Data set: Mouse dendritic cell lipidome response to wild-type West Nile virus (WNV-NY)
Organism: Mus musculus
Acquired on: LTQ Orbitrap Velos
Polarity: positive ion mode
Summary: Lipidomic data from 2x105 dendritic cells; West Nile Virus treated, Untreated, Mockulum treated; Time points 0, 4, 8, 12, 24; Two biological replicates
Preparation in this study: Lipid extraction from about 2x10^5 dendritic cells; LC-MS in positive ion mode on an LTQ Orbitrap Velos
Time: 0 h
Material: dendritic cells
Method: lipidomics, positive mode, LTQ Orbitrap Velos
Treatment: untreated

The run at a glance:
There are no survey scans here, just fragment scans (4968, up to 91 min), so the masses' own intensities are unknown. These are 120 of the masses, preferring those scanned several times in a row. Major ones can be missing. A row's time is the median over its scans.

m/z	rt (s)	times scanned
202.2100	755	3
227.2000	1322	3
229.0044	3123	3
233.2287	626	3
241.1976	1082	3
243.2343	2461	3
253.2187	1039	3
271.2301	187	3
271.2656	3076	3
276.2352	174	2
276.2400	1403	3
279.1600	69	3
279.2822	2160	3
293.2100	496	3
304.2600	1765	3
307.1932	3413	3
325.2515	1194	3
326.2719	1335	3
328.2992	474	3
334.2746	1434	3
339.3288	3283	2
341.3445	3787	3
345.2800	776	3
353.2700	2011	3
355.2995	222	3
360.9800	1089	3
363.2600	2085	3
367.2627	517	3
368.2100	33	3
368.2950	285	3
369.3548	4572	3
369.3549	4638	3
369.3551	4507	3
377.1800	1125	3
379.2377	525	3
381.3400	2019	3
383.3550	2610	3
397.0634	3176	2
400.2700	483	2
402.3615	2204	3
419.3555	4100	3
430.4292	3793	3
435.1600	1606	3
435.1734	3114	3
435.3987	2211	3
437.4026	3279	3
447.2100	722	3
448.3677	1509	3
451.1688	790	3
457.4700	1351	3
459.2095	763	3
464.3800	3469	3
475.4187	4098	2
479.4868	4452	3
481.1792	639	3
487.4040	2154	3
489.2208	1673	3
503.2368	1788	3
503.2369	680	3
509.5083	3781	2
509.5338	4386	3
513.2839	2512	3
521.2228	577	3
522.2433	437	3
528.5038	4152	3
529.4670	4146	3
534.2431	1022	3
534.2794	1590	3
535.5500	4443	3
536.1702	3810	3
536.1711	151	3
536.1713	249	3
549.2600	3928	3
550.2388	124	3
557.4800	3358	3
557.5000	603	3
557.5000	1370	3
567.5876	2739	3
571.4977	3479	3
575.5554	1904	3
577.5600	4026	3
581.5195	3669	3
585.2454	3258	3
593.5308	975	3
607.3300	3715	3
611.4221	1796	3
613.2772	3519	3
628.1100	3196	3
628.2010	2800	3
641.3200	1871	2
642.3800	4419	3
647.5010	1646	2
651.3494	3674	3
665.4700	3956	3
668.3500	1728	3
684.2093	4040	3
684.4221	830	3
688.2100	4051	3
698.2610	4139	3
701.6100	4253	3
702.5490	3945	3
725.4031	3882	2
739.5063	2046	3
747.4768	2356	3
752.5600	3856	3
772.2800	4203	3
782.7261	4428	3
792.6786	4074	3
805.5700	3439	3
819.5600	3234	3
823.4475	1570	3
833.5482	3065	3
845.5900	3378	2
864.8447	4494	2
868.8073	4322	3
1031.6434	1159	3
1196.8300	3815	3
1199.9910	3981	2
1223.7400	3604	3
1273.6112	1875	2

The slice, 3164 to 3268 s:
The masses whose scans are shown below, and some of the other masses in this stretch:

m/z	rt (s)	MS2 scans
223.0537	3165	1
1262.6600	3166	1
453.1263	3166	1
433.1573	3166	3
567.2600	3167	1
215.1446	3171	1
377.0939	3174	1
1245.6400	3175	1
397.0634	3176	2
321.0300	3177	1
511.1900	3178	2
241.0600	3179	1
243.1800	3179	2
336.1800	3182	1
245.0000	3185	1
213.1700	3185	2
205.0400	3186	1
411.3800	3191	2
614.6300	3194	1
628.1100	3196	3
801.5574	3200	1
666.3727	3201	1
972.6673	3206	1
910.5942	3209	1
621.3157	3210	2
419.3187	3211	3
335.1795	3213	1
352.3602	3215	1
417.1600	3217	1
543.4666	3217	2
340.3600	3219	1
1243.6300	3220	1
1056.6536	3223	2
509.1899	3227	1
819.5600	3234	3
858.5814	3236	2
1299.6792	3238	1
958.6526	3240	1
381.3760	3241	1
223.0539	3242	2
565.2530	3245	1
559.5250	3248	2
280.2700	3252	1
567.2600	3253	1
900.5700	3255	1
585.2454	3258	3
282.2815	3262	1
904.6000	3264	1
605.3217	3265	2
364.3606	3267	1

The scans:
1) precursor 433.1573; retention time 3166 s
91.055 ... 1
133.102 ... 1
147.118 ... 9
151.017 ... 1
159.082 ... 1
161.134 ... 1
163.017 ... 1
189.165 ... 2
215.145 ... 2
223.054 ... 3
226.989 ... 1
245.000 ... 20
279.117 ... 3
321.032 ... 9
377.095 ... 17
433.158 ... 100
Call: Neutral losses: C4H8 to 377.095. Small ions: 161.134 C12H17+, 147.118 C11H15+. Candidate ion formulas, none certain: C19H31O7P2+ 0.38; C24H27NaO4P+ 0.13.

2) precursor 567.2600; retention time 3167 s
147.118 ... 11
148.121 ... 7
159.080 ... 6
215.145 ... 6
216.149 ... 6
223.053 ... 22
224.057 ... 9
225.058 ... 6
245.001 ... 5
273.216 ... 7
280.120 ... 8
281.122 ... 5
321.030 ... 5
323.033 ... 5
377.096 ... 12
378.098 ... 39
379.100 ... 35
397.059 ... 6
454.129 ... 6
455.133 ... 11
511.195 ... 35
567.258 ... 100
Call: Neutral losses: C4H8 to 511.195. Small ions: 147.118 C11H15+.

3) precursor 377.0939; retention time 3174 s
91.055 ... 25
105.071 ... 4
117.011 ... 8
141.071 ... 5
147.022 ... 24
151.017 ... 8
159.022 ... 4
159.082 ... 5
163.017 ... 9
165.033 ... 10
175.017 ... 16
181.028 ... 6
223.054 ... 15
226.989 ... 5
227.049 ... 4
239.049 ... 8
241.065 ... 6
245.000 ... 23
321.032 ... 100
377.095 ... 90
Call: Reads as metal adduct ion. (p = 0.66)

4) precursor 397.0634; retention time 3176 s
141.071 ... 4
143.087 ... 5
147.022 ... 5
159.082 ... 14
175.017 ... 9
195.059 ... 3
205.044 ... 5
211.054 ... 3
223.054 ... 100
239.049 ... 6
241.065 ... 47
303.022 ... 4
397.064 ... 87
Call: Candidate ion formulas, none certain: C17H19O7P2+ 0.19; C19H19Cl2O5+ 0.09.

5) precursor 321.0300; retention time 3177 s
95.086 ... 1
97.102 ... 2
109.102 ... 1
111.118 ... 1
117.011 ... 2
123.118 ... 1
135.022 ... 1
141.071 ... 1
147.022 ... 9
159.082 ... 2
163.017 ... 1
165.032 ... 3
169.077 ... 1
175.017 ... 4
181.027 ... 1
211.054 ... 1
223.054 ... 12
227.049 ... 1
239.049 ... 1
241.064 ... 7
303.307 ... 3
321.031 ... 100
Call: Reads as metal adduct ion. (p = 0.52)

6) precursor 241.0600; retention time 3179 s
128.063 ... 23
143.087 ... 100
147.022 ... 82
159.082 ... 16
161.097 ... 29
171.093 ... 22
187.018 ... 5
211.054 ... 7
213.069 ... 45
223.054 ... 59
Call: No annotation.

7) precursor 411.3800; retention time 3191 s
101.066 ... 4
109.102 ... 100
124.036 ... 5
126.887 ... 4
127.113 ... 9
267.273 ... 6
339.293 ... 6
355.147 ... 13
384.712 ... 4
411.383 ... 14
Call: Small ions: 127.113 C8H15O+, 109.102 C8H13+.

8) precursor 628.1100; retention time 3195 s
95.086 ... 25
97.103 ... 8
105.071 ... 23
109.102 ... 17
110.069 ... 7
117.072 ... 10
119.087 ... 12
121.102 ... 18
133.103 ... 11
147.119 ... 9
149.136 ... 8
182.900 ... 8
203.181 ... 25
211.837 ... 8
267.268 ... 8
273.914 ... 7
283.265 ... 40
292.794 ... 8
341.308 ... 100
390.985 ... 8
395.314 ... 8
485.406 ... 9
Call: Small ions: 133.103 C10H13+, 121.102 C9H13+, 119.087 C9H11+, 117.072 C9H9+, 109.102 C8H13+, 105.071 C8H9+, 95.086 C7H11+.

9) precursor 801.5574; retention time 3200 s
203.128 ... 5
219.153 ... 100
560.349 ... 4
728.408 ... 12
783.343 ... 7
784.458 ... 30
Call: Tentative composition C48H73N4O6+. Another ion of the same compound would help confirm this. Some main peaks are unassigned, so the spectrum may be mixed.

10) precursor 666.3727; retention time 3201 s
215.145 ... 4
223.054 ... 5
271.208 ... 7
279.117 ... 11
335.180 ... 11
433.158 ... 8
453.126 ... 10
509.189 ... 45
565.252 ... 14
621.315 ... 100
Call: Neutral losses: C2H7N to 621.315. Candidate ion formulas, none certain: C29H57NNaO14+ 0.23.

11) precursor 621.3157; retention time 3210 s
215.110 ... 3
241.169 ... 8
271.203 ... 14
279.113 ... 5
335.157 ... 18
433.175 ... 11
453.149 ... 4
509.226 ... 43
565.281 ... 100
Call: The ion is C33H51O7P2+. A better scan would help confirm this.

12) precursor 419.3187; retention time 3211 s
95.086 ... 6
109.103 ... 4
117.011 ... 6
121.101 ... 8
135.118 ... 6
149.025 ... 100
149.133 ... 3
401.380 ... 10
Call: Ion C26H43O4+, likely [M+H]+ of C26H42O4; structure open. (p = 0.87). Likely class: Benzene and substituted derivatives.
Structure candidates for C26H42O4 [M+H]+, most likely first: 0.06 Diisononyl phthalate, CC(C)CCCCCCOC(=O)c1ccccc1C(=O)OCCCCCCC(C)C | 0.05 Octyl decyl phthalate, CCCCCCCCCCOC(=O)c1ccccc1C(=O)OCCCCCCCC | 0.03 Di(2-nonyl) phthalate, CCCCCCCC(C)OC(=O)c1ccccc1C(=O)OC(C)CCCCCCC | 0.86 other
Peak assignments: 149.025 C8H5O3+ | 135.118 C10H15+ | 121.101 C9H13+ | 95.086 C7H11+

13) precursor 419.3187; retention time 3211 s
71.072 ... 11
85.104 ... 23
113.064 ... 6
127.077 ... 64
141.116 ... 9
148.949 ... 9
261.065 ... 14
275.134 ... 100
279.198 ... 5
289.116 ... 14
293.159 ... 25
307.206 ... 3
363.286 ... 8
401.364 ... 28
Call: The ion is C26H43O4+. A better scan would help confirm this. Some main peaks are unassigned, so the spectrum may be mixed.

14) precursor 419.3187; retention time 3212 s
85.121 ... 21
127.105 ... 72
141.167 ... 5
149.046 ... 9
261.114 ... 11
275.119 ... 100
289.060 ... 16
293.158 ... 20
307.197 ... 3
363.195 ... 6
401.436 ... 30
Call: The ion is C26H43O4+. A better scan would help confirm this. Some main peaks are unassigned, so the spectrum may be mixed.

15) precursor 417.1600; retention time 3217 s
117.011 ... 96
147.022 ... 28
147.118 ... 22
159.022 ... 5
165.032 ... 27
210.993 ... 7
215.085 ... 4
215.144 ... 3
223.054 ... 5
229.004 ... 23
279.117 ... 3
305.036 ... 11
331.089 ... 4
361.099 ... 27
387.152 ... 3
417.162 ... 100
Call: Tentatively CC(C)(C)c1ccc(OP2OCC3(COP(O)OC3)CO2)c(C(C)(C)C)c1 or a related isomer (C19H30O6P2, [M+H]+). (p = 0.52).
Structure candidates for C19H30O6P2 [M+H]+, most likely first: 0.35 CC(C)(C)c1ccc(OP2OCC3(COP(O)OC3)CO2)c(C(C)(C)C)c1 | 0.03 CC(C)(C)c1cccc(C(C)(C)C)c1OP1OCC2(COP(O)OC2)CO1 (in silico) | 0.62 other
Peak assignments: 417.162 C19H31O6P2+ precursor | 361.099 C15H23O6P2+ (loss of C4H8) | 331.089 C14H21O5P2+ (loss of C5H10O) | 305.036 C11H15O6P2+ (loss of C8H16) | 229.004 C5H11O6P2+ (loss of C14H20) | 223.054 C11H12O3P+ (loss of C8H19O3P) | 215.085 C10H16O3P+ | 210.993 C5H9O5P2+ | 159.022 C6H8O3P+ | 147.118 C11H15+ | 147.022 C5H8O3P+

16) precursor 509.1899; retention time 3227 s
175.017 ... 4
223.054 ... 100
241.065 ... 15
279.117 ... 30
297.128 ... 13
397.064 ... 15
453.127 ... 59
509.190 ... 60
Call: Reads as metal adduct ion. (p = 0.66)

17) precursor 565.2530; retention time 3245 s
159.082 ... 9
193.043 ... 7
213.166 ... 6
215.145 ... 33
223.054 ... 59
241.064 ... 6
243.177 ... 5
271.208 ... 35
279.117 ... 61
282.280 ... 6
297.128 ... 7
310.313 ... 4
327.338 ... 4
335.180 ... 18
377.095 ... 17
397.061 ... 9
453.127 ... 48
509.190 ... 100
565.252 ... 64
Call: Tentative composition C29H43O7P2+. (p = 0.58).
Peak assignments: 565.252 C29H43O7P2+ precursor | 509.190 C25H35O7P2+ (loss of C4H8) | 453.127 C21H27O7P2+ (loss of C8H16) | 377.095 C15H23O7P2+ (loss of C14H20) | 335.180 C19H28O3P+ | 297.128 C15H22O4P+ | 279.117 C15H20O3P+ | 271.208 C19H27O+ | 243.177 C17H23O+ | 241.064 C11H14O4P+ | 223.054 C11H12O3P+ | 215.145 C15H19O+ | 213.166 C16H21+ | 159.082 C11H11O+

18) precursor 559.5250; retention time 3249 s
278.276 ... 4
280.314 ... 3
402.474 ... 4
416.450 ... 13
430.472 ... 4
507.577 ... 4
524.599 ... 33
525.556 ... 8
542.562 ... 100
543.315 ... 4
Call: Tentative composition C36H67N2O2+. A better scan would help confirm this. Some main peaks are unassigned, so the spectrum may be mixed.

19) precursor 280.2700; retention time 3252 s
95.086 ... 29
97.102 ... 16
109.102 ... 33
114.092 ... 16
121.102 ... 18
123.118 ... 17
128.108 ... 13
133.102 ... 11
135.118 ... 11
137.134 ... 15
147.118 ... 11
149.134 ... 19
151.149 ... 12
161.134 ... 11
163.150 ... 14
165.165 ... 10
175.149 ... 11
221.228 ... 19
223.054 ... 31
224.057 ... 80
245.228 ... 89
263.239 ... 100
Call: Unknown.

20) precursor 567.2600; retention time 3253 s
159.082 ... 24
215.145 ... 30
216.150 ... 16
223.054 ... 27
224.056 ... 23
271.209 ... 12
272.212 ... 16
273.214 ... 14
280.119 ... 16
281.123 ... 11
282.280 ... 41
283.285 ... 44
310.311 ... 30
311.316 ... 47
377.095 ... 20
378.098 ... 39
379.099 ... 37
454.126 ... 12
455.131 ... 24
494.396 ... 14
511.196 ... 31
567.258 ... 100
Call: Neutral losses: C4H8 to 511.196.

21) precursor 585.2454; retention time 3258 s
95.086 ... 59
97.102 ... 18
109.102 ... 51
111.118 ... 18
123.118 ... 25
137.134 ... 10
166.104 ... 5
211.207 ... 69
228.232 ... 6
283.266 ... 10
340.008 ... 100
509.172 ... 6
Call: Small ions: 137.134 C10H17+, 123.118 C9H15+, 111.118 C8H15+, 109.102 C8H13+, 97.102 C7H13+, 95.086 C7H11+.

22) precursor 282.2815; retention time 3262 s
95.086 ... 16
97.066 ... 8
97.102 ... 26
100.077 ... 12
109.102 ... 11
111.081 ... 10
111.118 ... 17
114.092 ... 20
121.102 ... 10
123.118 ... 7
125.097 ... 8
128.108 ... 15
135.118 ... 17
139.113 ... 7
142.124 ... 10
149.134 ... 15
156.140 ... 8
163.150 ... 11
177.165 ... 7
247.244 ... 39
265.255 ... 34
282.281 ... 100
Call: Tentatively the lipid FA 18:1 amide (C18H35NO, [M+H]+). (p = 0.53).
Peak assignments: 282.281 C18H36NO+ precursor | 265.255 C18H33O+ (loss of NH3) | 247.244 C18H31+ (loss of H2O + NH3) | 156.140 C9H18NO+ (loss of C9H18) | 149.134 C11H17+ | 142.124 C8H16NO+ (loss of C10H20) | 139.113 C9H15O+ (loss of C9H21N) | 135.118 C10H15+ | 128.108 C7H14NO+ (loss of C11H22) | 125.097 C8H13O+ (loss of C10H23N) | 123.118 C9H15+ (loss of C9H21NO) | 121.102 C9H13+ | 114.092 C6H12NO+ (loss of C12H24) | 111.118 C8H15+ (loss of C10H21NO) | 111.081 C7H11O+ (loss of C11H25N) | 109.102 C8H13+ (loss of C10H23NO) | 100.077 C5H10NO+ (loss of C13H26) | 97.102 C7H13+ (loss of C11H23NO) | 97.066 C6H9O+ (loss of C12H27N) | 95.086 C7H11+ (loss of C11H25NO)

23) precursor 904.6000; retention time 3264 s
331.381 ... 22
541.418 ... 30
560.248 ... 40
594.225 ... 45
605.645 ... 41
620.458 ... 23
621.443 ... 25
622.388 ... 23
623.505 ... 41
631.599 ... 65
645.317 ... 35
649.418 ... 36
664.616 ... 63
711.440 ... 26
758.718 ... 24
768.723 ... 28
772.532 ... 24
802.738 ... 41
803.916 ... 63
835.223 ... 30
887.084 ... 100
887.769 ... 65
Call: Tentative composition C47H87NO13P+.

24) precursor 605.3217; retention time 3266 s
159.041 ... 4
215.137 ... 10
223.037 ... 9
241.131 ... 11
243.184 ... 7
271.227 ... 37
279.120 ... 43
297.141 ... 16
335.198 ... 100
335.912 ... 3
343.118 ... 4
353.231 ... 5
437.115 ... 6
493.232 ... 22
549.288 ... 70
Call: The ion is C33H51O6P2+. A better scan would help confirm this.

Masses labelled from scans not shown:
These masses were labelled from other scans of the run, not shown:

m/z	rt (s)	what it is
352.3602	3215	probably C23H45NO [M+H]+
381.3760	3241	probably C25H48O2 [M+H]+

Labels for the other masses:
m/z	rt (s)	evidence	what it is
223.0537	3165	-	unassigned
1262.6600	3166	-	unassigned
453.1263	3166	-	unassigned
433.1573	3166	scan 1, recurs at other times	unassigned (perhaps background, or a peak's tail)
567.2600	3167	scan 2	unassigned
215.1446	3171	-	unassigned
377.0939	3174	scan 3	probably a metal adduct ion
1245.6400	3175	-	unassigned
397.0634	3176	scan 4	unassigned
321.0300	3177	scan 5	probably a metal adduct ion
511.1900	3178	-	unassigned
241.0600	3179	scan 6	unassigned
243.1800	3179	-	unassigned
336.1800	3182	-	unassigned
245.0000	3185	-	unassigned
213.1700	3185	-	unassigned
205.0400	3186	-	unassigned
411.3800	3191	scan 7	unassigned
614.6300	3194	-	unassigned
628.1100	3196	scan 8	unassigned
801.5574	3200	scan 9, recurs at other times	tentatively C48H73N4O6+ (the spectrum may be mixed) (perhaps background, or a peak's tail)
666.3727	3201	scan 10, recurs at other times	unassigned (perhaps background, or a peak's tail)
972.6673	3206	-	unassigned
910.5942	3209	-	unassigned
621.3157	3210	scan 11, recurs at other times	probably C33H51O7P2+ (perhaps background, or a peak's tail)
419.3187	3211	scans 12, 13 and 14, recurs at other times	probably C26H42O4 [M+H]+ (perhaps background, or a peak's tail)
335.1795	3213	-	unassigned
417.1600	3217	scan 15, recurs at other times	tentatively CC(C)(C)c1ccc(OP2OCC3(COP(O)OC3)CO2)c(C(C)(C)C)c1 or an isomer, C19H30O6P2 [M+H]+, usually a lab contaminant (perhaps background, or a peak's tail)
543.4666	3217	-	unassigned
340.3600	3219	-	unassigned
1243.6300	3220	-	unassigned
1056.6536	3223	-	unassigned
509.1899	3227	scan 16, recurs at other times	probably a metal adduct ion (perhaps background, or a peak's tail)
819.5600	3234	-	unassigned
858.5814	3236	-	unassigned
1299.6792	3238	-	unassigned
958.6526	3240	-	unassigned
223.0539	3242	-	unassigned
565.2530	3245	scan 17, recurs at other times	tentatively C29H43O7P2+ (perhaps background, or a peak's tail)
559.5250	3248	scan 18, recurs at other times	tentatively C36H67N2O2+ (the spectrum may be mixed) (perhaps background, or a peak's tail)
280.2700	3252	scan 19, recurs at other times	unassigned (perhaps background, or a peak's tail)
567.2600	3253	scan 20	unassigned
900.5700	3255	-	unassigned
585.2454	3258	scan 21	unassigned
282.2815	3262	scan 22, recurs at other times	tentatively FA 18:1 amide, C18H35NO [M+H]+, usually a lab contaminant (perhaps background, or a peak's tail)
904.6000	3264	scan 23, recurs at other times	tentatively C47H87NO13P+ (perhaps background, or a peak's tail)
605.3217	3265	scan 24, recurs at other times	probably C33H51O6P2+ (perhaps background, or a peak's tail)
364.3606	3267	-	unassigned